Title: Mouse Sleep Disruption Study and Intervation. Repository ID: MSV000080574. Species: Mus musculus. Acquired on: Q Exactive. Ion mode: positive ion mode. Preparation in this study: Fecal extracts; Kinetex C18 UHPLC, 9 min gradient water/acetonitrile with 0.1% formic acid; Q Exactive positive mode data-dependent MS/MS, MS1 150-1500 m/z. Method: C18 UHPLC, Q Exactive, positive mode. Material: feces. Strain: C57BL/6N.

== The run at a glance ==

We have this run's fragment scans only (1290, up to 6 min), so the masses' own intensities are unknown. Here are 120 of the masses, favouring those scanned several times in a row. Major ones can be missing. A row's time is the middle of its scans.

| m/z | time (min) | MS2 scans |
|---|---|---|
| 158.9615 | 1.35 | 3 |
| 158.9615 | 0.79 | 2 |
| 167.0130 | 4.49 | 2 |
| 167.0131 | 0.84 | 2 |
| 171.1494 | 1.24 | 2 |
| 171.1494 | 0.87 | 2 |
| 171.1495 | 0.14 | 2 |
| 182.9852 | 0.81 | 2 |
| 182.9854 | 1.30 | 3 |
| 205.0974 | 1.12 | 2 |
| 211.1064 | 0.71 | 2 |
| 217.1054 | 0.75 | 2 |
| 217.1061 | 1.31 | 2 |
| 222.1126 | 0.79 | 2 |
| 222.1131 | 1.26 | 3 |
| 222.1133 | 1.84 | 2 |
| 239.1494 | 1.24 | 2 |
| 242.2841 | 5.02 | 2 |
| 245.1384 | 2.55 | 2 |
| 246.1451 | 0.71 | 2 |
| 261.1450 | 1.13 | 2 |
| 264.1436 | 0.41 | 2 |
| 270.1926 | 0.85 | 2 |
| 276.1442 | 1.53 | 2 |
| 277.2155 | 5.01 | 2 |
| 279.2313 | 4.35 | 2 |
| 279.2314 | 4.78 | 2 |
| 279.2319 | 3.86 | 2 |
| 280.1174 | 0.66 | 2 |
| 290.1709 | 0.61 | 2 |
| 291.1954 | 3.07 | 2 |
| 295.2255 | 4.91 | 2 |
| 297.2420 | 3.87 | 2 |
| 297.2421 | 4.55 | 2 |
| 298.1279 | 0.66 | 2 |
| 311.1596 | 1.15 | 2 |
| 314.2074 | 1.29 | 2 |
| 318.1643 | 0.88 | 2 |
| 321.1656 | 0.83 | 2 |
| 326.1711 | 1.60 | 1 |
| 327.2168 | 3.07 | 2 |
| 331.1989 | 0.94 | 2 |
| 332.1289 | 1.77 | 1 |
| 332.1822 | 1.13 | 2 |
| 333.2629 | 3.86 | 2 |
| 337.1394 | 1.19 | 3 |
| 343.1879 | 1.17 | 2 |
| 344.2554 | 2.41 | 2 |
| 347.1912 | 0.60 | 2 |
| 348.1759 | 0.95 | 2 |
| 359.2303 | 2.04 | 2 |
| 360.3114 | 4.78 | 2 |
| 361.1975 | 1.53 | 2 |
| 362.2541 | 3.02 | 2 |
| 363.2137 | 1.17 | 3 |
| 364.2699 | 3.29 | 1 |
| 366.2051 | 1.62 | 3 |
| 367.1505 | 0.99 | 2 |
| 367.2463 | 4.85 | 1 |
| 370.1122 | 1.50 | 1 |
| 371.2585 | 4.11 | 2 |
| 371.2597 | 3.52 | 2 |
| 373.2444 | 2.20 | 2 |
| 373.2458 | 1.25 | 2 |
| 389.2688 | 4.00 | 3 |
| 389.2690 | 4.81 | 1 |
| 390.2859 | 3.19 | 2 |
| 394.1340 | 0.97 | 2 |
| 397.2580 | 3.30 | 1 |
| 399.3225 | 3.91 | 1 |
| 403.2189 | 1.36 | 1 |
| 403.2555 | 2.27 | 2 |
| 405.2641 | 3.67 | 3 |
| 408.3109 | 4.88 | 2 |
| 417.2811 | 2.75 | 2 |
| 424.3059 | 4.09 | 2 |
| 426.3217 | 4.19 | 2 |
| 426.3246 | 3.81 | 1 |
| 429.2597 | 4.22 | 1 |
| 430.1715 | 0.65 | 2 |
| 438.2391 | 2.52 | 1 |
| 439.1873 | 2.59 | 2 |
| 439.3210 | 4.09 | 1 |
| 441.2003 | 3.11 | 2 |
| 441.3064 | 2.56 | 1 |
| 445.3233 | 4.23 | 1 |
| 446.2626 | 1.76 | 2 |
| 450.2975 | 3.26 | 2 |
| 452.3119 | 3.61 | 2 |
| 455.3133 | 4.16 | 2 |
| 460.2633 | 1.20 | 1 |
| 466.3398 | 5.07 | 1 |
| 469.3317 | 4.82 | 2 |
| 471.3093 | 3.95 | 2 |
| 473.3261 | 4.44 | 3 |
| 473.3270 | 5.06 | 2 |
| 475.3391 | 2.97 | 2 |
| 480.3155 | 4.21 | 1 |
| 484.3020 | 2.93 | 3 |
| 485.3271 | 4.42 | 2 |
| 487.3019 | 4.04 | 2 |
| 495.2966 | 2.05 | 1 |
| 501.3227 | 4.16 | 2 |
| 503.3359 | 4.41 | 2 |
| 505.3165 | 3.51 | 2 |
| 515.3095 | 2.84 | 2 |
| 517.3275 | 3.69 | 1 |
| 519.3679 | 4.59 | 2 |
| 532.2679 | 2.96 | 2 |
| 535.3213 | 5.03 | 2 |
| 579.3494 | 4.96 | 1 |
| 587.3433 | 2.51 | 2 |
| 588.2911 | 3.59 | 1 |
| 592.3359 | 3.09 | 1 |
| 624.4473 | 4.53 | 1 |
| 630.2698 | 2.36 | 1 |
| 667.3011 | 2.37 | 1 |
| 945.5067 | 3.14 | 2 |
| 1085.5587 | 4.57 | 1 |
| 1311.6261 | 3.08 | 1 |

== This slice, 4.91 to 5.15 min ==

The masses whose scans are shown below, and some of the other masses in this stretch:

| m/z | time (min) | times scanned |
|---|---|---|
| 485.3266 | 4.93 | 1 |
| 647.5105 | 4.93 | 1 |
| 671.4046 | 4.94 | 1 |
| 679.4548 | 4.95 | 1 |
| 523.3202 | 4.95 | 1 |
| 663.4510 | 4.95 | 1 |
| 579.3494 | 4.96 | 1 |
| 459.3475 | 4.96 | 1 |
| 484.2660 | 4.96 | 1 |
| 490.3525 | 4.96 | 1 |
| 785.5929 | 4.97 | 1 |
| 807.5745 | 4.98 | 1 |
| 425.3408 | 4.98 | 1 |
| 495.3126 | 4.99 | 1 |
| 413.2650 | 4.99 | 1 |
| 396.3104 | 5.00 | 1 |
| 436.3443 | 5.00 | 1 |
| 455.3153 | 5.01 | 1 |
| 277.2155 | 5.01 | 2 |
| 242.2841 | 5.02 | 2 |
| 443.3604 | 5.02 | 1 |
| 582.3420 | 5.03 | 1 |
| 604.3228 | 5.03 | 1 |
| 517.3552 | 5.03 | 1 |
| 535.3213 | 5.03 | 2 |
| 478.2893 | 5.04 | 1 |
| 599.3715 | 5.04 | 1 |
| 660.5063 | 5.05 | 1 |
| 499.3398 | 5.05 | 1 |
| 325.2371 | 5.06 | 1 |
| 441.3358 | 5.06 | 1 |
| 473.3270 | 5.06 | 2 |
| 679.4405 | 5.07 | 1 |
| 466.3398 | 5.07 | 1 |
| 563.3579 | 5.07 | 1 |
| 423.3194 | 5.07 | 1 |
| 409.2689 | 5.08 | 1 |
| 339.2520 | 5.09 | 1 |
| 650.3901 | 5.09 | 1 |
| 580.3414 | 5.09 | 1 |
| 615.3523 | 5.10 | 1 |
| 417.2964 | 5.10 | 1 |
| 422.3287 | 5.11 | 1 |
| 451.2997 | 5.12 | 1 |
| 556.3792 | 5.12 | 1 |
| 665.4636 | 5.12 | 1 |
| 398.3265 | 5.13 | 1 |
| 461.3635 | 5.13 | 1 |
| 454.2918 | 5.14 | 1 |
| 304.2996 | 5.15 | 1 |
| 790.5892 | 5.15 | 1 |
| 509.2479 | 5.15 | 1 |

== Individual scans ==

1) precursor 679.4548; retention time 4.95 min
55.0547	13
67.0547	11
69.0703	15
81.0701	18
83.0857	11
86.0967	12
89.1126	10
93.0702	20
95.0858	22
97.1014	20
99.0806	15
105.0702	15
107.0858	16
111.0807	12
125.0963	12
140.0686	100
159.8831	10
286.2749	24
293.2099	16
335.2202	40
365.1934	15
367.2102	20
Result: Low-mass fragments fit 125.0963 C8H13O+, 111.0807 C7H11O+, 107.0858 C8H11+, 105.0702 C8H9+, 99.0806 C6H11O+, 97.1014 C7H13+, 95.0858 C7H11+, 93.0702 C7H9+, 86.0967 C5H12N+, 83.0857 C6H11+, 81.0701 C6H9+, 69.0703 C5H9+, 67.0547 C5H7+, 55.0547 C4H7+.

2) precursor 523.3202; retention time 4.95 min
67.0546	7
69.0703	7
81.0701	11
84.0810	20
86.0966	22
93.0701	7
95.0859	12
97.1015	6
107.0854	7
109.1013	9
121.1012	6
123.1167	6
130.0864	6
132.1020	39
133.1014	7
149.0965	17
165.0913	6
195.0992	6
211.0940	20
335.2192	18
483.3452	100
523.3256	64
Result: Low-mass fragments fit 149.0965 C10H13O+, 133.1014 C10H13+, 123.1167 C9H15+, 121.1012 C9H13+, 109.1013 C8H13+, 107.0854 C8H11+, 97.1015 C7H13+, 95.0859 C7H11+, 93.0701 C7H9+, 86.0966 C5H12N+, 84.0810 C5H10N+, 81.0701 C6H9+, 69.0703 C5H9+, 67.0546 C5H7+.

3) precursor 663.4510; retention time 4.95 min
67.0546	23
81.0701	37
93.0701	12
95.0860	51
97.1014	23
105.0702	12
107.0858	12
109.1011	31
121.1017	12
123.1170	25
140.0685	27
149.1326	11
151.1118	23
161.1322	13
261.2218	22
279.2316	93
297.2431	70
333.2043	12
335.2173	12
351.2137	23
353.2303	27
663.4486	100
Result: Low-mass fragments fit 161.1322 C12H17+, 149.1326 C11H17+, 123.1170 C9H15+, 121.1017 C9H13+, 109.1011 C8H13+, 107.0858 C8H11+, 105.0702 C8H9+, 97.1014 C7H13+, 95.0860 C7H11+, 93.0701 C7H9+, 81.0701 C6H9+, 67.0546 C5H7+.

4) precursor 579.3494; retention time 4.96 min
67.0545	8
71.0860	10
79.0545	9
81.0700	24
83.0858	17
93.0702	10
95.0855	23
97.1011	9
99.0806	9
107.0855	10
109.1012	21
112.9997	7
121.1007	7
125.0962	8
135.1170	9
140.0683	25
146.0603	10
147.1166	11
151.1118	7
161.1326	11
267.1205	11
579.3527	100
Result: Low-mass fragments fit 161.1326 C12H17+, 147.1166 C11H15+, 135.1170 C10H15+, 121.1007 C9H13+, 109.1012 C8H13+, 107.0855 C8H11+, 97.1011 C7H13+, 95.0855 C7H11+, 93.0702 C7H9+, 83.0858 C6H11+, 81.0700 C6H9+, 79.0545 C6H7+, 71.0860 C5H11+, 67.0545 C5H7+.

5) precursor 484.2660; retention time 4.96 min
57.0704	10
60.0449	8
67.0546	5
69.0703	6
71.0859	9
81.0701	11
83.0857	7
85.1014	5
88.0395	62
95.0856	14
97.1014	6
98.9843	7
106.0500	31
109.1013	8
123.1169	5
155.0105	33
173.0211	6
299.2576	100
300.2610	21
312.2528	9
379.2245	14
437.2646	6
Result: A weak lead: LPS 15:0, C21H42NO9P, [M+H]+.
Peak formulas, by exact mass: 57.0704: C4H9+ | 60.0449: C2H6NO+ | 67.0546: C5H7+ | 69.0703: C5H9+ | 71.0859: C5H11+ | 81.0701: C6H9+ | 83.0857: C6H11+ | 85.1014: C6H13+ | 88.0395: C3H6NO2+ | 95.0856: C7H11+ | 97.1014: C7H13+ | 98.9843: H4O4P+ | 106.0500: C3H8NO3+ | 109.1013: C8H13+ | 123.1169: C9H15+ | 155.0105: C3H8O5P+ | 173.0211: C3H10O6P+ | 299.2576: C18H35O3+ (C3H8NO6P lost) | 312.2528: C18H34NO3+ (C3H9O6P lost) | 379.2245: C18H36O6P+ (C3H7NO3 lost)

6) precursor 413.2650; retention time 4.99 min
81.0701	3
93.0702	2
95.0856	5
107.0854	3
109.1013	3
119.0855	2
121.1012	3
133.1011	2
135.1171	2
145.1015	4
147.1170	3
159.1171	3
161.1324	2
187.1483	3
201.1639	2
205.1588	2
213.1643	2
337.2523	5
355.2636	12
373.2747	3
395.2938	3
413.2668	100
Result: C24H38NaO4+; most likely C24H38O4 as [M+Na]+. No structure assigned.
Ranked candidates for C24H38O4 [M+Na]+: 0.21 Apocholic acid, CC(CCC(=O)O)C1CCC2=C3CCC4CC(O)CCC4(C)C3CC(O)C21C | 0.19 3a,7k-chenodeoxy-cholic-acid, CC(CCC(=O)O)C1CCC2C3C(=O)CC4CC(O)CCC4(C)C3CCC12C | 0.06 6beta-Hydroxy-3-oxo-5beta-cholan-24-oic Acid, CC(CCC(=O)O)C1CCC2C3CC(O)C4CC(=O)CCC4(C)C3CCC12C | 0.06 3beta-Hydroxy-11-oxo-5beta-cholan-24-oic Acid, CC(CCC(=O)O)C1CCC2C3CCC4CC(O)CCC4(C)C3C(=O)CC12C | 0.48 something else
Peak formulas, by exact mass: 81.0701: C6H9+ | 93.0702: C7H9+ | 95.0856: C7H11+ | 107.0854: C8H11+ | 109.1013: C8H13+ | 119.0855: C9H11+ | 121.1012: C9H13+ | 133.1011: C10H13+ | 135.1171: C10H15+ | 145.1015: C11H13+ | 147.1170: C11H15+ | 159.1171: C12H15+ | 161.1324: C12H17+ | 187.1483: C14H19+ | 201.1639: C15H21+ | 205.1588: C14H21O+ | 213.1643: C16H21+ | 355.2636: C24H35O2+ | 373.2747: C24H37O3+ (HNaO lost) | 413.2668: C24H38NaO4+ precursor

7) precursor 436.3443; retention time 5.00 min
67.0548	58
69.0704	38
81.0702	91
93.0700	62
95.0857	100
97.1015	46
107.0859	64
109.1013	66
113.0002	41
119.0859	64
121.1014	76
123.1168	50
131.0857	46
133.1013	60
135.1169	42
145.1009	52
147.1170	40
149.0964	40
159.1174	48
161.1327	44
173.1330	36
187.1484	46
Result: Ion formula probably C26H46NO4+. A better scan would help confirm this.
Peak formulas, by exact mass: 67.0548: C5H7+ | 69.0704: C5H9+ | 81.0702: C6H9+ | 93.0700: C7H9+ | 95.0857: C7H11+ | 97.1015: C7H13+ | 107.0859: C8H11+ | 109.1013: C8H13+ | 119.0859: C9H11+ | 121.1014: C9H13+ | 123.1168: C9H15+ | 131.0857: C10H11+ | 133.1013: C10H13+ | 135.1169: C10H15+ | 145.1009: C11H13+ | 147.1170: C11H15+ | 149.0964: C10H13O+ | 159.1174: C12H15+ | 161.1327: C12H17+ | 173.1330: C13H17+ | 187.1484: C14H19+

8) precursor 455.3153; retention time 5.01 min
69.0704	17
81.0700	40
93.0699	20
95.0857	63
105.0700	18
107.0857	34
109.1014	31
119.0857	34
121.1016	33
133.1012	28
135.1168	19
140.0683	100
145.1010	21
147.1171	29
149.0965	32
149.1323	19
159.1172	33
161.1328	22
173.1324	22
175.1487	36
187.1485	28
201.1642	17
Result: The ion is C29H43O4+.
Peak formulas, by exact mass: 69.0704: C5H9+ | 81.0700: C6H9+ | 93.0699: C7H9+ | 95.0857: C7H11+ | 105.0700: C8H9+ | 107.0857: C8H11+ | 109.1014: C8H13+ | 119.0857: C9H11+ | 121.1016: C9H13+ | 133.1012: C10H13+ | 135.1168: C10H15+ | 145.1010: C11H13+ | 147.1171: C11H15+ | 149.0965: C10H13O+ | 149.1323: C11H17+ | 159.1172: C12H15+ | 161.1328: C12H17+ | 173.1324: C13H17+ | 175.1487: C13H19+ | 187.1485: C14H19+ | 201.1642: C15H21+

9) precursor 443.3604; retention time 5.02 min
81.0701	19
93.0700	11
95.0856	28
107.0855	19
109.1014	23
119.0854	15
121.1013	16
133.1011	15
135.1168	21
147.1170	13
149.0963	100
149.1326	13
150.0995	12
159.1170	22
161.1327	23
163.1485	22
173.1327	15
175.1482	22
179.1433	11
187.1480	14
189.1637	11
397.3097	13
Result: Tentative formulas, best first: C23H47N4O4+, score 0.10. Low-mass fragments fit 173.1327 C13H17+, 163.1485 C12H19+, 161.1327 C12H17+, 159.1170 C12H15+, 149.1326 C11H17+, 147.1170 C11H15+, 135.1168 C10H15+, 133.1011 C10H13+, 121.1013 C9H13+, 119.0854 C9H11+, 109.1014 C8H13+, 107.0855 C8H11+, 95.0856 C7H11+, 93.0700 C7H9+, 81.0701 C6H9+.

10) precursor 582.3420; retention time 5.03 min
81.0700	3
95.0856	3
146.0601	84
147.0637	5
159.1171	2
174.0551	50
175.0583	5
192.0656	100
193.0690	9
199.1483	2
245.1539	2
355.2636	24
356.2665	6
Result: C34H48NO7+; most likely C34H47NO7 as [M+H]+. No structure assigned. A better scan would help confirm this.
Ranked candidates for C34H47NO7 [M+H]+: 0.13 CC(CCC(=O)O)C1CCC2C3C(O)CC4CC(OC(=O)CC5C(=O)Nc6ccccc65)CCC4(C)C3CC(O)C12C (in silico) | 0.87 something else
Peak formulas, by exact mass: 146.0601: C9H8NO+ | 174.0551: C10H8NO2+ | 192.0656: C10H10NO3+ | 355.2636: C24H35O2+

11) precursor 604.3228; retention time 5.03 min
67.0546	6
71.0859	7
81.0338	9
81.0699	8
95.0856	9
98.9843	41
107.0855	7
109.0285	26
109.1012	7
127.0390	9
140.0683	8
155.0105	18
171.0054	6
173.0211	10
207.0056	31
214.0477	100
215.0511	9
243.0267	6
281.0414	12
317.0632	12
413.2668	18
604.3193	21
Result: Comes out with scan 10, and together they fit one molecule, C34H47NO7, as [M+H]+ there and [M+Na]+ here. The ion is then C34H47NNaO7+.
Ranked candidates for C34H47NO7 [M+Na]+: 0.14 CC(CCC(=O)O)C1CCC2C3C(O)CC4CC(OC(=O)CC5C(=O)Nc6ccccc65)CCC4(C)C3CC(O)C12C (in silico) | 0.86 something else
Peak formulas, by exact mass: 67.0546: C5H7+ | 71.0859: C5H11+ | 81.0338: C5H5O+ | 81.0699: C6H9+ | 95.0856: C7H11+ | 107.0855: C8H11+ | 109.0285: C6H5O2+ | 109.1012: C8H13+ | 127.0390: C6H7O3+ | 140.0683: C5H11NNaO2+ | 173.0211: C8H6NaO3+ | 214.0477: C10H9NNaO3+ | 243.0267: C11H8NaO5+ | 281.0414: C14H10NaO5+ | 317.0632: C14H14NaO7+ | 604.3193: C34H47NNaO7+ precursor

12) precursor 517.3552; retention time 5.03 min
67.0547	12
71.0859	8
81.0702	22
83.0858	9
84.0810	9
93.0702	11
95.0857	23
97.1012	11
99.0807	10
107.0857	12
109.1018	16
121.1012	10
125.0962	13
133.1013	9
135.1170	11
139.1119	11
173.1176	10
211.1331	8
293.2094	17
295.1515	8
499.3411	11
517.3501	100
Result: Low-mass fragments fit 135.1170 C10H15+, 133.1013 C10H13+, 121.1012 C9H13+, 109.1018 C8H13+, 107.0857 C8H11+, 99.0807 C6H11O+, 97.1012 C7H13+, 95.0857 C7H11+, 93.0702 C7H9+, 84.0810 C5H10N+, 83.0858 C6H11+, 81.0702 C6H9+, 71.0859 C5H11+, 67.0547 C5H7+.

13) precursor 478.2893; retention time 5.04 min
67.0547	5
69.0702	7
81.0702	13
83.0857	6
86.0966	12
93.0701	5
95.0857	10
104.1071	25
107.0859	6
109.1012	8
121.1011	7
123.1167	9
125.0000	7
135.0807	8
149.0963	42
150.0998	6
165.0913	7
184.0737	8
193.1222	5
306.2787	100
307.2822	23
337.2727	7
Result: Ion formula probably C23H45NO7P+. Likely class: Glycerophospholipids.
Peak formulas, by exact mass: 67.0547: C5H7+ | 69.0702: C5H9+ | 81.0702: C6H9+ | 83.0857: C6H11+ | 86.0966: C5H12N+ | 93.0701: C7H9+ | 95.0857: C7H11+ | 104.1071: C5H14NO+ | 107.0859: C8H11+ | 109.1012: C8H13+ | 121.1011: C9H13+ | 123.1167: C9H15+ | 125.0000: C2H6O4P+ | 135.0807: C9H11O+ | 149.0963: C10H13O+ | 165.0913: C10H13O2+ | 184.0737: C5H15NO4P+ | 193.1222: C12H17O2+ | 306.2787: C20H36NO+ (C3H9O6P lost) | 337.2727: C21H37O3+ (C2H8NO4P lost)

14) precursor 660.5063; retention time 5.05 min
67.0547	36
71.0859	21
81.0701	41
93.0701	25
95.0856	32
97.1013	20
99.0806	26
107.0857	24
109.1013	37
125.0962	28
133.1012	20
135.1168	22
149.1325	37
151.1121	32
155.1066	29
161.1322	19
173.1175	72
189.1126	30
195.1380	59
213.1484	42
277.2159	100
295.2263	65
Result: Ion formula probably C36H70NO9+. This ion alone may not settle the call.
Peak formulas, by exact mass: 67.0547: C5H7+ | 71.0859: C5H11+ | 81.0701: C6H9+ | 93.0701: C7H9+ | 95.0856: C7H11+ | 97.1013: C7H13+ | 99.0806: C6H11O+ | 107.0857: C8H11+ | 109.1013: C8H13+ | 125.0962: C8H13O+ | 133.1012: C10H13+ | 135.1168: C10H15+ | 149.1325: C11H17+ | 151.1121: C10H15O+ | 155.1066: C9H15O2+ | 161.1322: C12H17+ | 173.1175: C9H17O3+ | 189.1126: C9H17O4+ | 195.1380: C12H19O2+ | 213.1484: C12H21O3+ | 277.2159: C18H29O2+ | 295.2263: C18H31O3+

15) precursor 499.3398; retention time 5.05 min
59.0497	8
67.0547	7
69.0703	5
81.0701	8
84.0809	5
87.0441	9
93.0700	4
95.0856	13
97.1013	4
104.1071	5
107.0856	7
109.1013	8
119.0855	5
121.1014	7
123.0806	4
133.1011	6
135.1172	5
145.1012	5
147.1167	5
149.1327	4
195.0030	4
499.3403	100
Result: Low-mass fragments fit 149.1327 C11H17+, 147.1167 C11H15+, 145.1012 C11H13+, 135.1172 C10H15+, 133.1011 C10H13+, 121.1014 C9H13+, 119.0855 C9H11+, 109.1013 C8H13+, 107.0856 C8H11+, 104.1071 C5H14NO+, 97.1013 C7H13+, 95.0856 C7H11+, 93.0700 C7H9+, 87.0441 C4H7O2+, 84.0809 C5H10N+, 81.0701 C6H9+, 69.0703 C5H9+, 67.0547 C5H7+, 59.0497 C3H7O+.

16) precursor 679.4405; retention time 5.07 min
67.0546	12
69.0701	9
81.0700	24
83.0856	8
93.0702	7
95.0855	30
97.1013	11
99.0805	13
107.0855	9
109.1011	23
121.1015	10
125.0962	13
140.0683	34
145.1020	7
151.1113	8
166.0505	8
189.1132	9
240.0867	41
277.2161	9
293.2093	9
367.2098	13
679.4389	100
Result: Low-mass fragments fit 145.1020 C11H13+, 121.1015 C9H13+, 109.1011 C8H13+, 107.0855 C8H11+, 97.1013 C7H13+, 95.0855 C7H11+, 93.0702 C7H9+, 83.0856 C6H11+, 81.0700 C6H9+, 69.0701 C5H9+, 67.0546 C5H7+.

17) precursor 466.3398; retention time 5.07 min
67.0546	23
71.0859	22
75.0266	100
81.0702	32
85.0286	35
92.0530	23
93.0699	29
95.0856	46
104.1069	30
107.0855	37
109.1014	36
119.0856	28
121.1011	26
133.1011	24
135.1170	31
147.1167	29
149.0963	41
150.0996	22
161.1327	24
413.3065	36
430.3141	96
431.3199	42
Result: Low-mass fragments fit 161.1327 C12H17+, 147.1167 C11H15+, 135.1170 C10H15+, 133.1011 C10H13+, 121.1011 C9H13+, 119.0856 C9H11+, 109.1014 C8H13+, 107.0855 C8H11+, 104.1069 C5H14NO+, 95.0856 C7H11+, 93.0699 C7H9+, 85.0286 C4H5O2+, 81.0702 C6H9+, 71.0859 C5H11+, 67.0546 C5H7+.

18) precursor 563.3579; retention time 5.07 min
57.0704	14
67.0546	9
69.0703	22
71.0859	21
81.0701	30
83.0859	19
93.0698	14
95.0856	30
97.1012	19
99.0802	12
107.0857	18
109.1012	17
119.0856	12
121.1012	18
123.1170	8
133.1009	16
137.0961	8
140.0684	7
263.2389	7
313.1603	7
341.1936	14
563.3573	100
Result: Low-mass fragments fit 133.1009 C10H13+, 123.1170 C9H15+, 121.1012 C9H13+, 119.0856 C9H11+, 109.1012 C8H13+, 107.0857 C8H11+, 97.1012 C7H13+, 95.0856 C7H11+, 93.0698 C7H9+, 83.0859 C6H11+, 81.0701 C6H9+, 71.0859 C5H11+, 69.0703 C5H9+, 67.0546 C5H7+, 57.0704 C4H9+.

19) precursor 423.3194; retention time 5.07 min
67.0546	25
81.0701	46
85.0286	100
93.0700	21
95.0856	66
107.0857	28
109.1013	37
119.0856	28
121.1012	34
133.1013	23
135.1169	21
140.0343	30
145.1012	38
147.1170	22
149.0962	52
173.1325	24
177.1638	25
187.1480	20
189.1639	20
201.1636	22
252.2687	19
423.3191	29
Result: Tentative formulas, best first: C24H43N2O4+, score 0.22. Low-mass fragments fit 173.1325 C13H17+, 147.1170 C11H15+, 145.1012 C11H13+, 140.0343 C6H6NO3+, 135.1169 C10H15+, 133.1013 C10H13+, 121.1012 C9H13+, 119.0856 C9H11+, 109.1013 C8H13+, 107.0857 C8H11+, 95.0856 C7H11+, 93.0700 C7H9+, 85.0286 C4H5O2+, 81.0701 C6H9+, 67.0546 C5H7+.

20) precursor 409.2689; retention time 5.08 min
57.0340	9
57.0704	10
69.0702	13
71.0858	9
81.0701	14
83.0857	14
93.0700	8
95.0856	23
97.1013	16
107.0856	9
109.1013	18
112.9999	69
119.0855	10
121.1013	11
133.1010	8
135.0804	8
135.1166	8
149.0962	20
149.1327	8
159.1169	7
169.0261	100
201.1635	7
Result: Ion formula probably C20H42O6P+. A better scan would help confirm this.
Ranked candidates for C20H41O6P [M+H]+: 0.12 CCCCCCCCCCCCCCCC1OCC(COP(=O)(O)OC)O1 (in silico) | 0.88 something else
Peak formulas, by exact mass: 57.0340: C3H5O+ | 57.0704: C4H9+ | 69.0702: C5H9+ | 71.0858: C5H11+ | 81.0701: C6H9+ | 83.0857: C6H11+ | 93.0700: C7H9+ | 95.0856: C7H11+ | 97.1013: C7H13+ | 107.0856: C8H11+ | 109.1013: C8H13+ | 112.9999: CH6O4P+ | 119.0855: C9H11+ | 121.1013: C9H13+ | 133.1010: C10H13+ | 135.0804: C9H11O+ | 135.1166: C10H15+ | 149.0962: C10H13O+ | 149.1327: C11H17+ | 159.1169: C12H15+ | 169.0261: C4H10O5P+ | 201.1635: C15H21+

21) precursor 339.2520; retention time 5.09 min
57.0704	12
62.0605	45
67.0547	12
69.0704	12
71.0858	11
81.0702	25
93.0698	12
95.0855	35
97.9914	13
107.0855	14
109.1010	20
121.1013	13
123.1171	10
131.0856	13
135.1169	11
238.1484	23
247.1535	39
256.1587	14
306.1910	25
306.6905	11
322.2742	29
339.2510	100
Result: The ion is C18H36NaO4+.
Peak formulas, by exact mass: 57.0704: C4H9+ | 67.0547: C5H7+ | 69.0704: C5H9+ | 71.0858: C5H11+ | 81.0702: C6H9+ | 93.0698: C7H9+ | 95.0855: C7H11+ | 107.0855: C8H11+ | 109.1010: C8H13+ | 121.1013: C9H13+ | 123.1171: C9H15+ | 131.0856: C10H11+ | 135.1169: C10H15+ | 339.2510: C18H36NaO4+ precursor

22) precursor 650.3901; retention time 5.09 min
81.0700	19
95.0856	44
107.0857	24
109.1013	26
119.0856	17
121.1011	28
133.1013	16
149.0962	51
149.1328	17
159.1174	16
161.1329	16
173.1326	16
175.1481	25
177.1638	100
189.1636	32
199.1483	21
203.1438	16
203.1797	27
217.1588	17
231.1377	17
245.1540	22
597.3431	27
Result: C35H56NO10+; most likely C35H52O10 as [M+NH4]+. No structure assigned.
Peak formulas, by exact mass: 81.0700: C6H9+ | 95.0856: C7H11+ | 107.0857: C8H11+ | 109.1013: C8H13+ | 119.0856: C9H11+ | 121.1011: C9H13+ | 133.1013: C10H13+ | 149.0962: C10H13O+ | 149.1328: C11H17+ | 159.1174: C12H15+ | 161.1329: C12H17+ | 173.1326: C13H17+ | 175.1481: C13H19+ | 177.1638: C13H21+ | 189.1636: C14H21+ | 199.1483: C15H19+ | 203.1438: C14H19O+ | 203.1797: C15H23+ | 217.1588: C15H21O+ | 231.1377: C15H19O2+ | 245.1540: C16H21O2+ | 597.3431: C35H49O8+ (2 H2O + NH3 lost)

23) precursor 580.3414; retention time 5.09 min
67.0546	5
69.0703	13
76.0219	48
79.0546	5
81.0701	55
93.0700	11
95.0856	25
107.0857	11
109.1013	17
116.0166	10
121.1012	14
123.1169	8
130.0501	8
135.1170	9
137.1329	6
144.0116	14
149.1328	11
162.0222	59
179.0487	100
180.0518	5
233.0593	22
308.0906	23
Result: Ion formula probably C30H50N3O6S+. Likely class: Carboxylic acids and derivatives.
Peak formulas, by exact mass: 67.0546: C5H7+ | 69.0703: C5H9+ | 76.0219: C2H6NS+ | 79.0546: C6H7+ | 81.0701: C6H9+ | 93.0700: C7H9+ | 95.0856: C7H11+ | 107.0857: C8H11+ | 109.1013: C8H13+ | 116.0166: C4H6NOS+ | 121.1012: C9H13+ | 123.1169: C9H15+ | 130.0501: C5H8NO3+ | 135.1170: C10H15+ | 137.1329: C10H17+ | 144.0116: C5H6NO2S+ | 149.1328: C11H17+ | 162.0222: C5H8NO3S+

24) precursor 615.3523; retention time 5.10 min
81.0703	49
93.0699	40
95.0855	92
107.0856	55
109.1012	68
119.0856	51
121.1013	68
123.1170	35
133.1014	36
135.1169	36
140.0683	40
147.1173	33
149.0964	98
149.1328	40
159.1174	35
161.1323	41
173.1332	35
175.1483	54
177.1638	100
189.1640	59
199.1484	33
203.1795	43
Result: Elutes with scan 22, and the two masses fit one molecule, C35H52O10, as [M+NH4]+ there and [M+H-H2O]+ here. That would make the ion C35H51O9+.
Peak formulas, by exact mass: 81.0703: C6H9+ | 93.0699: C7H9+ | 95.0855: C7H11+ | 107.0856: C8H11+ | 109.1012: C8H13+ | 119.0856: C9H11+ | 121.1013: C9H13+ | 123.1170: C9H15+ | 133.1014: C10H13+ | 135.1169: C10H15+ | 147.1173: C11H15+ | 149.0964: C10H13O+ | 149.1328: C11H17+ | 159.1174: C12H15+ | 161.1323: C12H17+ | 173.1332: C13H17+ | 175.1483: C13H19+ | 177.1638: C13H21+ | 189.1640: C14H21+ | 199.1484: C15H19+ | 203.1795: C15H23+

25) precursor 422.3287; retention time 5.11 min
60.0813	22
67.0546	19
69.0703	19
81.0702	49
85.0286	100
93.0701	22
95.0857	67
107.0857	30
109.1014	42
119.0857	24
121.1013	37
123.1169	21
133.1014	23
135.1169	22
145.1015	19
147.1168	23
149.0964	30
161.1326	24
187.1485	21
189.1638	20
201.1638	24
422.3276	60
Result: The ion is C25H44NO4+. A better scan would help confirm this.
Peak formulas, by exact mass: 60.0813: C3H10N+ | 67.0546: C5H7+ | 69.0703: C5H9+ | 81.0702: C6H9+ | 85.0286: C4H5O2+ | 93.0701: C7H9+ | 95.0857: C7H11+ | 107.0857: C8H11+ | 109.1014: C8H13+ | 119.0857: C9H11+ | 121.1013: C9H13+ | 123.1169: C9H15+ | 133.1014: C10H13+ | 135.1169: C10H15+ | 145.1015: C11H13+ | 147.1168: C11H15+ | 149.0964: C10H13O+ | 161.1326: C12H17+ | 187.1485: C14H19+ | 189.1638: C14H21+ | 201.1638: C15H21+ | 422.3276: C25H44NO4+ precursor

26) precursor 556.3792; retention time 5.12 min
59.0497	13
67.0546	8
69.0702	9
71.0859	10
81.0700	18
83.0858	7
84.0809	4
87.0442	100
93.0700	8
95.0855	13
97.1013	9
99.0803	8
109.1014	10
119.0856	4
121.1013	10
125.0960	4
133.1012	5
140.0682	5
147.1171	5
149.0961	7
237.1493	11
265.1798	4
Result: Tentative formulas, best first: C37H50NO3+, score 0.58. If C37H50NO3+: fragments: 237.1493 C14H21O3+, 149.0961 C10H13O+, 147.1171 C11H15+, 133.1012 C10H13+, 125.0960 C8H13O+, 121.1013 C9H13+, 109.1014 C8H13+, 99.0803 C6H11O+, 97.1013 C7H13+, 95.0855 C7H11+, 93.0700 C7H9+, 87.0442 C4H7O2+, 84.0809 C5H10N+, 83.0858 C6H11+, 81.0700 C6H9+, 71.0859 C5H11+, 69.0702 C5H9+, 67.0546 C5H7+, 59.0497 C3H7O+.

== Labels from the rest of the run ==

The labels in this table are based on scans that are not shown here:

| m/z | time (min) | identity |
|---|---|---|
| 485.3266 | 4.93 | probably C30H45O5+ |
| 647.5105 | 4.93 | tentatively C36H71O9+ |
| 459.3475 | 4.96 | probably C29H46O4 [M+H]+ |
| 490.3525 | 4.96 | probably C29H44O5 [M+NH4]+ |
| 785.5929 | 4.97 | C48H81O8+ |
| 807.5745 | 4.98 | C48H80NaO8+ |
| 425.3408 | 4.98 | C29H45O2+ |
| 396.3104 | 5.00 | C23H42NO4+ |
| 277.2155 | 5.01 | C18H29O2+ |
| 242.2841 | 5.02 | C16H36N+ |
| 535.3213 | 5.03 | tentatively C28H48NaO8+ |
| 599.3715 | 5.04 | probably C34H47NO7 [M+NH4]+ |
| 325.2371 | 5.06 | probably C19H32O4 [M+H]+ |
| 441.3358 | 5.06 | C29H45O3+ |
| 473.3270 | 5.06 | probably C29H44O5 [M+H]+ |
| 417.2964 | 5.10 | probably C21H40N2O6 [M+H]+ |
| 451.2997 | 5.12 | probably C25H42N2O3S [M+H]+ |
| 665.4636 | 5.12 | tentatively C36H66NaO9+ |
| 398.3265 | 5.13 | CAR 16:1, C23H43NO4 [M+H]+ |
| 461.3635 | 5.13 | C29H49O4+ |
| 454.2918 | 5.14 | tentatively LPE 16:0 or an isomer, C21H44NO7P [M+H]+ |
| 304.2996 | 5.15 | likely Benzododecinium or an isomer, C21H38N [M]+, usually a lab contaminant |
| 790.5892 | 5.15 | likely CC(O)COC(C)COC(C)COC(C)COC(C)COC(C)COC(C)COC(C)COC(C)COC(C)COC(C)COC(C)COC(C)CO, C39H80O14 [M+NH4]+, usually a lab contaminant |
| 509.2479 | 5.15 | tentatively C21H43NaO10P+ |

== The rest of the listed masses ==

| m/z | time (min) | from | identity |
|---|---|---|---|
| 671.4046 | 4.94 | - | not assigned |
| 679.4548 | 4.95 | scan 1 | not assigned |
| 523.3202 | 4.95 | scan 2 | not assigned |
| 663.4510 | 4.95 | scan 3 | not assigned |
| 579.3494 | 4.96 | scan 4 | not assigned |
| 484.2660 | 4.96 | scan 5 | tentatively LPS 15:0, C21H42NO9P [M+H]+ |
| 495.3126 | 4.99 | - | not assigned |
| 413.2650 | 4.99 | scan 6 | probably C24H38O4 [M+Na]+ |
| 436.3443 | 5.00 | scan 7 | tentatively C26H46NO4+ |
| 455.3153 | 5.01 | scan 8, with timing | probably [M+H-H2O]+ of the molecule that gives 473.3270 (C29H44O5) |
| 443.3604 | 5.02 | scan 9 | not assigned |
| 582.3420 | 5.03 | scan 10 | probably C34H47NO7 [M+H]+ |
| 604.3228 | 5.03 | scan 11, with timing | probably [M+Na]+ of the molecule that gives 582.3420 (C34H47NO7) |
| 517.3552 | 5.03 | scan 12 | not assigned |
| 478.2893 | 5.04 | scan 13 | tentatively C23H45NO7P+ |
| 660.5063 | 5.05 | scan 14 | tentatively C36H70NO9+ |
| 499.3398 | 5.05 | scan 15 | not assigned |
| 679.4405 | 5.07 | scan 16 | not assigned |
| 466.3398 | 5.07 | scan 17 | not assigned |
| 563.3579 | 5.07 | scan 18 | not assigned |
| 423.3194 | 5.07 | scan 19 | not assigned |
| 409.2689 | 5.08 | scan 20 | tentatively C20H42O6P+ |
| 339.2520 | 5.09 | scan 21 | C18H36NaO4+ |
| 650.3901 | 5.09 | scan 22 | probably C35H52O10 [M+NH4]+ |
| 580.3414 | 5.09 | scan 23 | tentatively C30H50N3O6S+ |
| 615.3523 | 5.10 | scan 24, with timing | probably [M+H-H2O]+ of the molecule that gives 650.3901 (C35H52O10) |
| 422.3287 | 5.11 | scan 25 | probably C25H44NO4+ |
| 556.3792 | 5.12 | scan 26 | not assigned |

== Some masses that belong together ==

- At 5.03 min, 2 masses probably come from one molecule, C34H47NO7: 582.3420 [M+H]+ and 604.3228 [M+Na]+.
- At 5.06 min, 2 masses probably come from one molecule, C29H44O5: 473.3270 [M+H]+ and 455.3153 [M+H-H2O]+.
- At 5.09 min, 2 masses probably come from one molecule, C35H52O10: 650.3901 [M+NH4]+ and 615.3523 [M+H-H2O]+.